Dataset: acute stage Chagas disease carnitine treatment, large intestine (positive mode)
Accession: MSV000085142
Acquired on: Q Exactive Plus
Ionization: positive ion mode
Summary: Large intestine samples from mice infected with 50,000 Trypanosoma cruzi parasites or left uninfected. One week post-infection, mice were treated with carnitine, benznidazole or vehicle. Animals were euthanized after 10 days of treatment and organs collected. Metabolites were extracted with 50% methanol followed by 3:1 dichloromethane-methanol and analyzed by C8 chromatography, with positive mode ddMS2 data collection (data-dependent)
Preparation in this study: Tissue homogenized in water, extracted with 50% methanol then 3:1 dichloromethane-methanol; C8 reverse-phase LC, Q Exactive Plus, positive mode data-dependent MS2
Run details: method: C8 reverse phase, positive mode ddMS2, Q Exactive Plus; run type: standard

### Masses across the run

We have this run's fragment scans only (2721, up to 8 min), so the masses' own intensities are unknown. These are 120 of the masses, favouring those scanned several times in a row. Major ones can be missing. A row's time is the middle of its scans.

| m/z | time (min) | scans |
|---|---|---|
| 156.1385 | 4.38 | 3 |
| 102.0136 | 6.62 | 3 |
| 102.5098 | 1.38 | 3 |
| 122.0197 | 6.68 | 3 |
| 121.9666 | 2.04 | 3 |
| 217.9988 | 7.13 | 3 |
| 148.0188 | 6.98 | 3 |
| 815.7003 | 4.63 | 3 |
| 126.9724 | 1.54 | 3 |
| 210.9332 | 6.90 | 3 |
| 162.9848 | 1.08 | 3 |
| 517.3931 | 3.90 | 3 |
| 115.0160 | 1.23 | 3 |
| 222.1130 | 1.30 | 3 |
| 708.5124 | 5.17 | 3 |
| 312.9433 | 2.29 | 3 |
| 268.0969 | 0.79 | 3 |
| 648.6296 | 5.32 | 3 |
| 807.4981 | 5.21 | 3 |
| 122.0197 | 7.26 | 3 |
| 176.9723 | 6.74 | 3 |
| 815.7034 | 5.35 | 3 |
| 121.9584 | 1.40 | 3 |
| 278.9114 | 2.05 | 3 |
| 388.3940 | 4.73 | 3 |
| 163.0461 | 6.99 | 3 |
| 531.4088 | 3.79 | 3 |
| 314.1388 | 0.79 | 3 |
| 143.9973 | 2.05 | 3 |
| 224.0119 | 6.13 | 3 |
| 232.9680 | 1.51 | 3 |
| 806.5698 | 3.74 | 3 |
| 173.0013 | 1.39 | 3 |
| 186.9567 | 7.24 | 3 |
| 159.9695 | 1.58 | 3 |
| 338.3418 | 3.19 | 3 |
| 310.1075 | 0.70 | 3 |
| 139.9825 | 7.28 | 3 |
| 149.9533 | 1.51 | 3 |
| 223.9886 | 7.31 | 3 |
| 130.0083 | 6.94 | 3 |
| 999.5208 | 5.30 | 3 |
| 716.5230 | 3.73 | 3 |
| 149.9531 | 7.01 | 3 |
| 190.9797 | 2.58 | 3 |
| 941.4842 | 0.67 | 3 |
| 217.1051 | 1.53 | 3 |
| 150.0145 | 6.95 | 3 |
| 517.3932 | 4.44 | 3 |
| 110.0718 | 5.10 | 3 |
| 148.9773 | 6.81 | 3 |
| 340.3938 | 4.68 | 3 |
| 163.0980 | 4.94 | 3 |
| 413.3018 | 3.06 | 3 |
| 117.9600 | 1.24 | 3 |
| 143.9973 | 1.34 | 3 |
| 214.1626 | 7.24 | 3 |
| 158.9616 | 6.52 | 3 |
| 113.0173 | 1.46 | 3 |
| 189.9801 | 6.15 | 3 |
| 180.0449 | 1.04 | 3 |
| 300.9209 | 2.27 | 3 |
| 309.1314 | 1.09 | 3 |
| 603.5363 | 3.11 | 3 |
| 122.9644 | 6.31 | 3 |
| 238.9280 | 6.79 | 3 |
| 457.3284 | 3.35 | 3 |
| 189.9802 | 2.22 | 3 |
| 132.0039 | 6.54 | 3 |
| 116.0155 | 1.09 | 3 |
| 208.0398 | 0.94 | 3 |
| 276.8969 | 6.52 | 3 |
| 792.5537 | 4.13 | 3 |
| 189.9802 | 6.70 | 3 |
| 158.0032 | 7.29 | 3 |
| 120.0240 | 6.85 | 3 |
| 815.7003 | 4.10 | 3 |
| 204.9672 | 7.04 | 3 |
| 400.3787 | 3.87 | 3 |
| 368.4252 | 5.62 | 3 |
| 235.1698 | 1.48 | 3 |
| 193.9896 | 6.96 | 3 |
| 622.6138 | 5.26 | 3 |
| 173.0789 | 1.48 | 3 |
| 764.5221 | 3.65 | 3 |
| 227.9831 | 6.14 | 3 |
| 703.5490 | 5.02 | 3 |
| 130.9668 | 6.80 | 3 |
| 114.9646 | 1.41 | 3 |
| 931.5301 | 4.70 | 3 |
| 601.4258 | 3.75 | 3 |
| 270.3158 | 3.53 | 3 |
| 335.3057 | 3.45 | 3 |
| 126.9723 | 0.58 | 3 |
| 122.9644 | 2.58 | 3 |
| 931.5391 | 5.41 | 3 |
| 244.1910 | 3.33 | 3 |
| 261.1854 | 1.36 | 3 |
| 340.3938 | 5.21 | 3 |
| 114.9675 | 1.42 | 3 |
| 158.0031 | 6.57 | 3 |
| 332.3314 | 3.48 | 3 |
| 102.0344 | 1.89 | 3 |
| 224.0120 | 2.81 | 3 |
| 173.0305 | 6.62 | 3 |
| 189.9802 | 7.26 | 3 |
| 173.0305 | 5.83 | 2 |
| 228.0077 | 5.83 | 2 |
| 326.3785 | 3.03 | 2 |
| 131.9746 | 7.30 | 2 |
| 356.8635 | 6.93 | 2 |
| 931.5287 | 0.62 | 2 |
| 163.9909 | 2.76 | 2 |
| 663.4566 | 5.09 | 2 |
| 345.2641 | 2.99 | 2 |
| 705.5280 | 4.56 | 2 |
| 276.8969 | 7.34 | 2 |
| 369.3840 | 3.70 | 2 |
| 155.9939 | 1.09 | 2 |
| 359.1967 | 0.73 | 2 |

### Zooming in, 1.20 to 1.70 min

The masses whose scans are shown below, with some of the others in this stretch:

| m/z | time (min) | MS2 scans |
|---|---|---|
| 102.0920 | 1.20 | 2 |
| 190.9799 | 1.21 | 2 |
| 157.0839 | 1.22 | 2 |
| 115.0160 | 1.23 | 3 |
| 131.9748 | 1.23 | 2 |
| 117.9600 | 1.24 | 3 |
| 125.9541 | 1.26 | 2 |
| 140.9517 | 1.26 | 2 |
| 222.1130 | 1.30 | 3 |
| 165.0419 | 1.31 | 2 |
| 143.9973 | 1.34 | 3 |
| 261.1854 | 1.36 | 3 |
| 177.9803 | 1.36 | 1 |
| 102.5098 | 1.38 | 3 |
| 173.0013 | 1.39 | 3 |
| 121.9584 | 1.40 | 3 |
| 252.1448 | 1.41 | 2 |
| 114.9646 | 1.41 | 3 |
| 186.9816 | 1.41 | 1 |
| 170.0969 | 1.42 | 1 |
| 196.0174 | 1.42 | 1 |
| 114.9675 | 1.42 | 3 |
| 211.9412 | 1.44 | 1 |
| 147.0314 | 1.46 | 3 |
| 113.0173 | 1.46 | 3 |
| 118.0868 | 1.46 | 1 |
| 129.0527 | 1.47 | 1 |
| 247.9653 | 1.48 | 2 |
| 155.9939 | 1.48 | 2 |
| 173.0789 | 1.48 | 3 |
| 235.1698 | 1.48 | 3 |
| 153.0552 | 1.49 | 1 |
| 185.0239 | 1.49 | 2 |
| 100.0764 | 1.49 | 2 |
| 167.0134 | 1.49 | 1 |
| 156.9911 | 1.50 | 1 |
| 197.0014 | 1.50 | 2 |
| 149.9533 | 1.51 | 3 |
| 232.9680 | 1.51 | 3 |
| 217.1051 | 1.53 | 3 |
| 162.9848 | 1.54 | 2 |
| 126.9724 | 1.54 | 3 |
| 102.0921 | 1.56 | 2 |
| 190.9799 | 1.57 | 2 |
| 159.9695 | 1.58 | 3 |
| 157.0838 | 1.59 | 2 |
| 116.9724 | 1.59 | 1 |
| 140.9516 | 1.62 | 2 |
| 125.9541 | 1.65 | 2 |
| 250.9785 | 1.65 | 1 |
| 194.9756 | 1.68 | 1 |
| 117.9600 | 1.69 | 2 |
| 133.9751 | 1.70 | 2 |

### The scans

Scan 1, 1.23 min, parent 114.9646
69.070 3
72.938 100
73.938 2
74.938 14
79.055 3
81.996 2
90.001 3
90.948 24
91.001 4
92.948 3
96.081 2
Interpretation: Likely inorganic or metal-containing ion. Confidence 0.80.

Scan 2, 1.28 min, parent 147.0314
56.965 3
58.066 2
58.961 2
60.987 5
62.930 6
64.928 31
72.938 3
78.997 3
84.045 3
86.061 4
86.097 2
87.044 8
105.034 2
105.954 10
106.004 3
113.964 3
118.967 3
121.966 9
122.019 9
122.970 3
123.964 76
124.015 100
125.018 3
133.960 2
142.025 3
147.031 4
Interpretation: Likely inorganic or metal-containing ion. Confidence 0.80.

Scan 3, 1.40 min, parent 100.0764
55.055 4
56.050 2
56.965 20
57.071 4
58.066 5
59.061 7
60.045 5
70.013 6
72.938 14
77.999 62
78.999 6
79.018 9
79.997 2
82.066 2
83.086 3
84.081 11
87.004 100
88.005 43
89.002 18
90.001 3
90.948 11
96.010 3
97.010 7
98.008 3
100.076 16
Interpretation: Ion formula C5H10NO+; adduct and structure open. Much of the strong signal is not assigned to this ion.

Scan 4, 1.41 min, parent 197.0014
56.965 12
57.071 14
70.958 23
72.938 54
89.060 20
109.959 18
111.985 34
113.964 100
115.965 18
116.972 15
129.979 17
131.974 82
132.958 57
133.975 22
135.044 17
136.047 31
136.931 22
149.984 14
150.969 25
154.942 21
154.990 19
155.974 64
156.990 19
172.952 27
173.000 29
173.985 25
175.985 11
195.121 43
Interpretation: Likely inorganic or metal-containing ion. Confidence 0.80.

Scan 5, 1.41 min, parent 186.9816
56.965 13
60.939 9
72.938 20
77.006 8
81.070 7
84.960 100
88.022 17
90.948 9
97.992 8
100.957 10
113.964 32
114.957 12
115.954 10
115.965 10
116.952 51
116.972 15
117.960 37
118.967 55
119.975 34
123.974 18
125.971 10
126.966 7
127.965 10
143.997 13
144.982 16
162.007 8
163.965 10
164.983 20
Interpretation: Likely inorganic or metal-containing ion. Confidence 0.80.

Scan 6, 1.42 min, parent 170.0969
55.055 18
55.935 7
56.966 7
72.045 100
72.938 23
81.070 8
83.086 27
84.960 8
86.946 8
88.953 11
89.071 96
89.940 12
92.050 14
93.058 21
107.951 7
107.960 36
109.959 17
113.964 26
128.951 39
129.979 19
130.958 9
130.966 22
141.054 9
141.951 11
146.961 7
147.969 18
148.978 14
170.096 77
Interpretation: Ion formula probably C12H12N+. This scan alone may not settle the call. Much of the strong signal is not assigned to this ion.

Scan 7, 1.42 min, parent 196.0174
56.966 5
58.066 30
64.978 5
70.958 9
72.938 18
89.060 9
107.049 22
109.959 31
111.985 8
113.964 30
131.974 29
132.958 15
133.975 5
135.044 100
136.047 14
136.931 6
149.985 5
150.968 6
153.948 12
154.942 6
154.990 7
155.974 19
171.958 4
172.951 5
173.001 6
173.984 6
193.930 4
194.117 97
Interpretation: Likely iron adduct ion: FeC6H10N3O+. Confidence 0.94.

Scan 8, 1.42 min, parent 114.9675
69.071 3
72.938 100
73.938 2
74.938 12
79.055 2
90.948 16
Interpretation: Likely inorganic or metal-containing ion. Confidence 0.80.

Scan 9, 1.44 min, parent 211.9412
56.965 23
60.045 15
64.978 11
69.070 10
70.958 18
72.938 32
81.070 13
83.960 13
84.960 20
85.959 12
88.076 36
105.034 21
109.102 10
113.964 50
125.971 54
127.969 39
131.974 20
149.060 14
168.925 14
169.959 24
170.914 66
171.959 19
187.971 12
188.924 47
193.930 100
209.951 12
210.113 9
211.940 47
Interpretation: Likely inorganic or metal-containing ion. Confidence 0.65.

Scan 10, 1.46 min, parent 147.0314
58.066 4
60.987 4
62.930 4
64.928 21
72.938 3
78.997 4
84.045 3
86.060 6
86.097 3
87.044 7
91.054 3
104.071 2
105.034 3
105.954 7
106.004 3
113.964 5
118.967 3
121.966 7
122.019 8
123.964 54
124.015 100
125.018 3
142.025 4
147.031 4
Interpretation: Likely inorganic or metal-containing ion. Confidence 0.80.

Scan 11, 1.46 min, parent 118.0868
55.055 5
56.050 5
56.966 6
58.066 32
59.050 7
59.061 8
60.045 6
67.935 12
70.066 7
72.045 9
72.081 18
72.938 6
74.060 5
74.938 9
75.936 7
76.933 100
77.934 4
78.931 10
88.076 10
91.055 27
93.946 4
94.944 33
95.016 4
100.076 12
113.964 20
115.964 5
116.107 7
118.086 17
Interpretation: Ion formula probably C5H12NO2+. Much of the strong signal is not assigned to this ion.

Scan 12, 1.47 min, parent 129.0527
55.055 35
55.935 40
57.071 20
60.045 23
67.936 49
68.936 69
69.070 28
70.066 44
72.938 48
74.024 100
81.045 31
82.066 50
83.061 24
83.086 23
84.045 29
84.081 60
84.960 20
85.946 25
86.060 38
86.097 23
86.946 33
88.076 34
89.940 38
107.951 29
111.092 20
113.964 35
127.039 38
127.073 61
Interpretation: Small ions: 84.045 C4H6NO+, 83.061 C4H7N2+, 81.045 C4H5N2+, 74.024 C2H4NO2+, 60.045 C2H6NO+, 57.071 C4H9+. Commonly read as 84.045 (glutamate or glutamine fragment), though other structures fit.

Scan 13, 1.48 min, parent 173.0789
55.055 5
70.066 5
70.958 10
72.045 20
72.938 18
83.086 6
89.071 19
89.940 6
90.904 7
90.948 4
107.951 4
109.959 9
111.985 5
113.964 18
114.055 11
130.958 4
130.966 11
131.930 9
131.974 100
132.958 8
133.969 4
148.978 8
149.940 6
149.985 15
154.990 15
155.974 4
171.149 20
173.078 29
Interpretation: Small ions: 114.055 C5H8NO2+, 70.066 C4H8N+.

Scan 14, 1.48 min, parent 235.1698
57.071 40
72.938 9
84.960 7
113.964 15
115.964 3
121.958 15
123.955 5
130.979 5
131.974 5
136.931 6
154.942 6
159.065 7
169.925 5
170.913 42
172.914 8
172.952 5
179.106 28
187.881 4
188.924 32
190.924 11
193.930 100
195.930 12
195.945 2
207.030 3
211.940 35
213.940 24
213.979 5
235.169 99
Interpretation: Ion formula probably C15H23O2+. Much of the strong signal is not assigned to this ion.

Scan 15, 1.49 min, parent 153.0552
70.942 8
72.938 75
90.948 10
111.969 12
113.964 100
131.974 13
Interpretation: Ion formula probably C8H9O3+. May be an in-source fragment. Much of the strong signal is not assigned to this ion.

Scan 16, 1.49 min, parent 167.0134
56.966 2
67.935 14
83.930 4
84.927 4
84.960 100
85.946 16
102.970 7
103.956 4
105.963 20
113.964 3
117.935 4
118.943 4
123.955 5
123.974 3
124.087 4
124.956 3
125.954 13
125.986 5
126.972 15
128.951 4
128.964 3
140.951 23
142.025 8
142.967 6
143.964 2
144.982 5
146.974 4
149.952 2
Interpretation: Likely inorganic or metal-containing ion. Confidence 0.65.

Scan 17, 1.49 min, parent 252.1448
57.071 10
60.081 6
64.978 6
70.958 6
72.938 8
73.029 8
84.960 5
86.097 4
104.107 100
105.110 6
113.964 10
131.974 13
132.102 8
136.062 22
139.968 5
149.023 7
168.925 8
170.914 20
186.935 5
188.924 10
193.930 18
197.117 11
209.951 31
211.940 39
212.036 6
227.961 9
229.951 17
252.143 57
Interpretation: Small ions: 104.107 C5H14NO+, 73.029 C3H5O2+, 60.081 C3H10N+, 57.071 C4H9+. Commonly read as 104.107 (choline), though other structures fit.

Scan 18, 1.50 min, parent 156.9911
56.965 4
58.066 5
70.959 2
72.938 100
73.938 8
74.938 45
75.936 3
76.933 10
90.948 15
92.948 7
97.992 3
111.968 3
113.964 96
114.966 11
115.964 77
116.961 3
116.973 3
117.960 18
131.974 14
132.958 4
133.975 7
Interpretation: Likely inorganic or metal-containing ion. Confidence 0.80.

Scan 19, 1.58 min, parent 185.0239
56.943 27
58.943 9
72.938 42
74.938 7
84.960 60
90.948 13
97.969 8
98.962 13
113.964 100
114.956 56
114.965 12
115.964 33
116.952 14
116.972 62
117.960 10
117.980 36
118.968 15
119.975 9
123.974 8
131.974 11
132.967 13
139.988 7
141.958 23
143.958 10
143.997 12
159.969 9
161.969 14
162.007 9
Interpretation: Likely inorganic or metal-containing ion. Confidence 0.80.

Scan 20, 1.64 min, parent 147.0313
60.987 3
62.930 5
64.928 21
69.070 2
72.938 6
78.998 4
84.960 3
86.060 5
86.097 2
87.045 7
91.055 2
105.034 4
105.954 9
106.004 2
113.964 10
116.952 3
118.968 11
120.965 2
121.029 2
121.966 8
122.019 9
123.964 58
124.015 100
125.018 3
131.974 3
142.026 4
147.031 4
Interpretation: Likely inorganic or metal-containing ion. Confidence 0.80.

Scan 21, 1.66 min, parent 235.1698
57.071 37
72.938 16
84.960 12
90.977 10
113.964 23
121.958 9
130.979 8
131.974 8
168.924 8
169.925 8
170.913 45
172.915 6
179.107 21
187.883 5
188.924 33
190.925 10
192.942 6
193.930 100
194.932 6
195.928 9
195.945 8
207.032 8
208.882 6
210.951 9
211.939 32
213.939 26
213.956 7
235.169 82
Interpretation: Ion formula probably C15H23O2+. Much of the strong signal is not assigned to this ion.

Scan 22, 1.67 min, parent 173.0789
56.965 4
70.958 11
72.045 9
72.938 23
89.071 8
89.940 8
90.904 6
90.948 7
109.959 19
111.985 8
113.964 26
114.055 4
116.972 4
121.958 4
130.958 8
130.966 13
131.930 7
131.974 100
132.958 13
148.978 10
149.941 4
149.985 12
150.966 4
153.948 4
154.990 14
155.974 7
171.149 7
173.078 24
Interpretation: Unknown.

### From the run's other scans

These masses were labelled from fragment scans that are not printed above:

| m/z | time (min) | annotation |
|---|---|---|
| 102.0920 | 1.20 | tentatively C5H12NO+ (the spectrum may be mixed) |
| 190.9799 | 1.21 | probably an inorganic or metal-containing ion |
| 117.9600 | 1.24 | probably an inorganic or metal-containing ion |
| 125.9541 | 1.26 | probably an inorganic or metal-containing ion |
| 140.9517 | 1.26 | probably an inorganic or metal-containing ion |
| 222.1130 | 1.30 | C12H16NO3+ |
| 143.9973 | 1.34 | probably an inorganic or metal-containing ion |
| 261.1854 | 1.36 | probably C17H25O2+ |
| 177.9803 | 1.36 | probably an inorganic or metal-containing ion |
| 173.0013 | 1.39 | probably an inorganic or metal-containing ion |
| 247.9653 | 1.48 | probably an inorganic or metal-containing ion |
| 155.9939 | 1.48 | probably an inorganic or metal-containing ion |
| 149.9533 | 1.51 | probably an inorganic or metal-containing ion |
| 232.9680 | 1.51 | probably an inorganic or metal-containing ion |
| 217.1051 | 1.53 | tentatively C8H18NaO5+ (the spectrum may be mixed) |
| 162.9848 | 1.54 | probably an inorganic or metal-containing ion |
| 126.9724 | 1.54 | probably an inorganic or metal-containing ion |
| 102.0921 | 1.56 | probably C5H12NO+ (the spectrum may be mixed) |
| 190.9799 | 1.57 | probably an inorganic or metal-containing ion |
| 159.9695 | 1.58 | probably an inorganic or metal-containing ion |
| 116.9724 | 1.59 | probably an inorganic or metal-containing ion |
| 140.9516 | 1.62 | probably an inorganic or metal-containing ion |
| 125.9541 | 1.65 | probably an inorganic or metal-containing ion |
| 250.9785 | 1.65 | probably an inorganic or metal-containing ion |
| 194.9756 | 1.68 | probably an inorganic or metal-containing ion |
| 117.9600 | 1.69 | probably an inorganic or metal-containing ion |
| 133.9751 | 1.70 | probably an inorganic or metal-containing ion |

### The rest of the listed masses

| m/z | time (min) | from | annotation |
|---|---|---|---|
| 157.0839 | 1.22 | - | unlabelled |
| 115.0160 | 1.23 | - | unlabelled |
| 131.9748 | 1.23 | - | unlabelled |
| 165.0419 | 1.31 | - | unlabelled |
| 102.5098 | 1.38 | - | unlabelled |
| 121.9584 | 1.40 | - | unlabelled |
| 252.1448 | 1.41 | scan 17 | unlabelled |
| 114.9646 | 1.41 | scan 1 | probably an inorganic or metal-containing ion |
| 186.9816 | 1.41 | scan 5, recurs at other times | probably an inorganic or metal-containing ion (perhaps background, or a peak's tail) |
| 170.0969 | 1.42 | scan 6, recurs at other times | tentatively C12H12N+ (the spectrum may be mixed) (perhaps background, or a peak's tail) |
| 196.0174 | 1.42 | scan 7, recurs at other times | probably an iron adduct ion (perhaps background, or a peak's tail) |
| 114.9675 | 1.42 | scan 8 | probably an inorganic or metal-containing ion |
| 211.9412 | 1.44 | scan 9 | probably an inorganic or metal-containing ion |
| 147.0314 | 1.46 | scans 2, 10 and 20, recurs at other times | probably an inorganic or metal-containing ion (perhaps background, or a peak's tail) |
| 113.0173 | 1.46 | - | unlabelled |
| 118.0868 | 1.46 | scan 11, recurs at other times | tentatively C5H12NO2+ (the spectrum may be mixed) (perhaps background, or a peak's tail) |
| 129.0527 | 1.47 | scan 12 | unlabelled |
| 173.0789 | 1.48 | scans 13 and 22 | unlabelled |
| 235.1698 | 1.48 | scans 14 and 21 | tentatively C15H23O2+ (the spectrum may be mixed) |
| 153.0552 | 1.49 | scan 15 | tentatively C8H9O3+ (the spectrum may be mixed) |
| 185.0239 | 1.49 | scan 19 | probably an inorganic or metal-containing ion |
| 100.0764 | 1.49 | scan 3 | probably C5H10NO+ (the spectrum may be mixed) |
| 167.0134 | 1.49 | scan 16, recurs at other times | probably an inorganic or metal-containing ion (perhaps background, or a peak's tail) |
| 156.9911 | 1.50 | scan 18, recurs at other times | probably an inorganic or metal-containing ion (perhaps background, or a peak's tail) |
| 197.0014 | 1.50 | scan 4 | probably an inorganic or metal-containing ion |
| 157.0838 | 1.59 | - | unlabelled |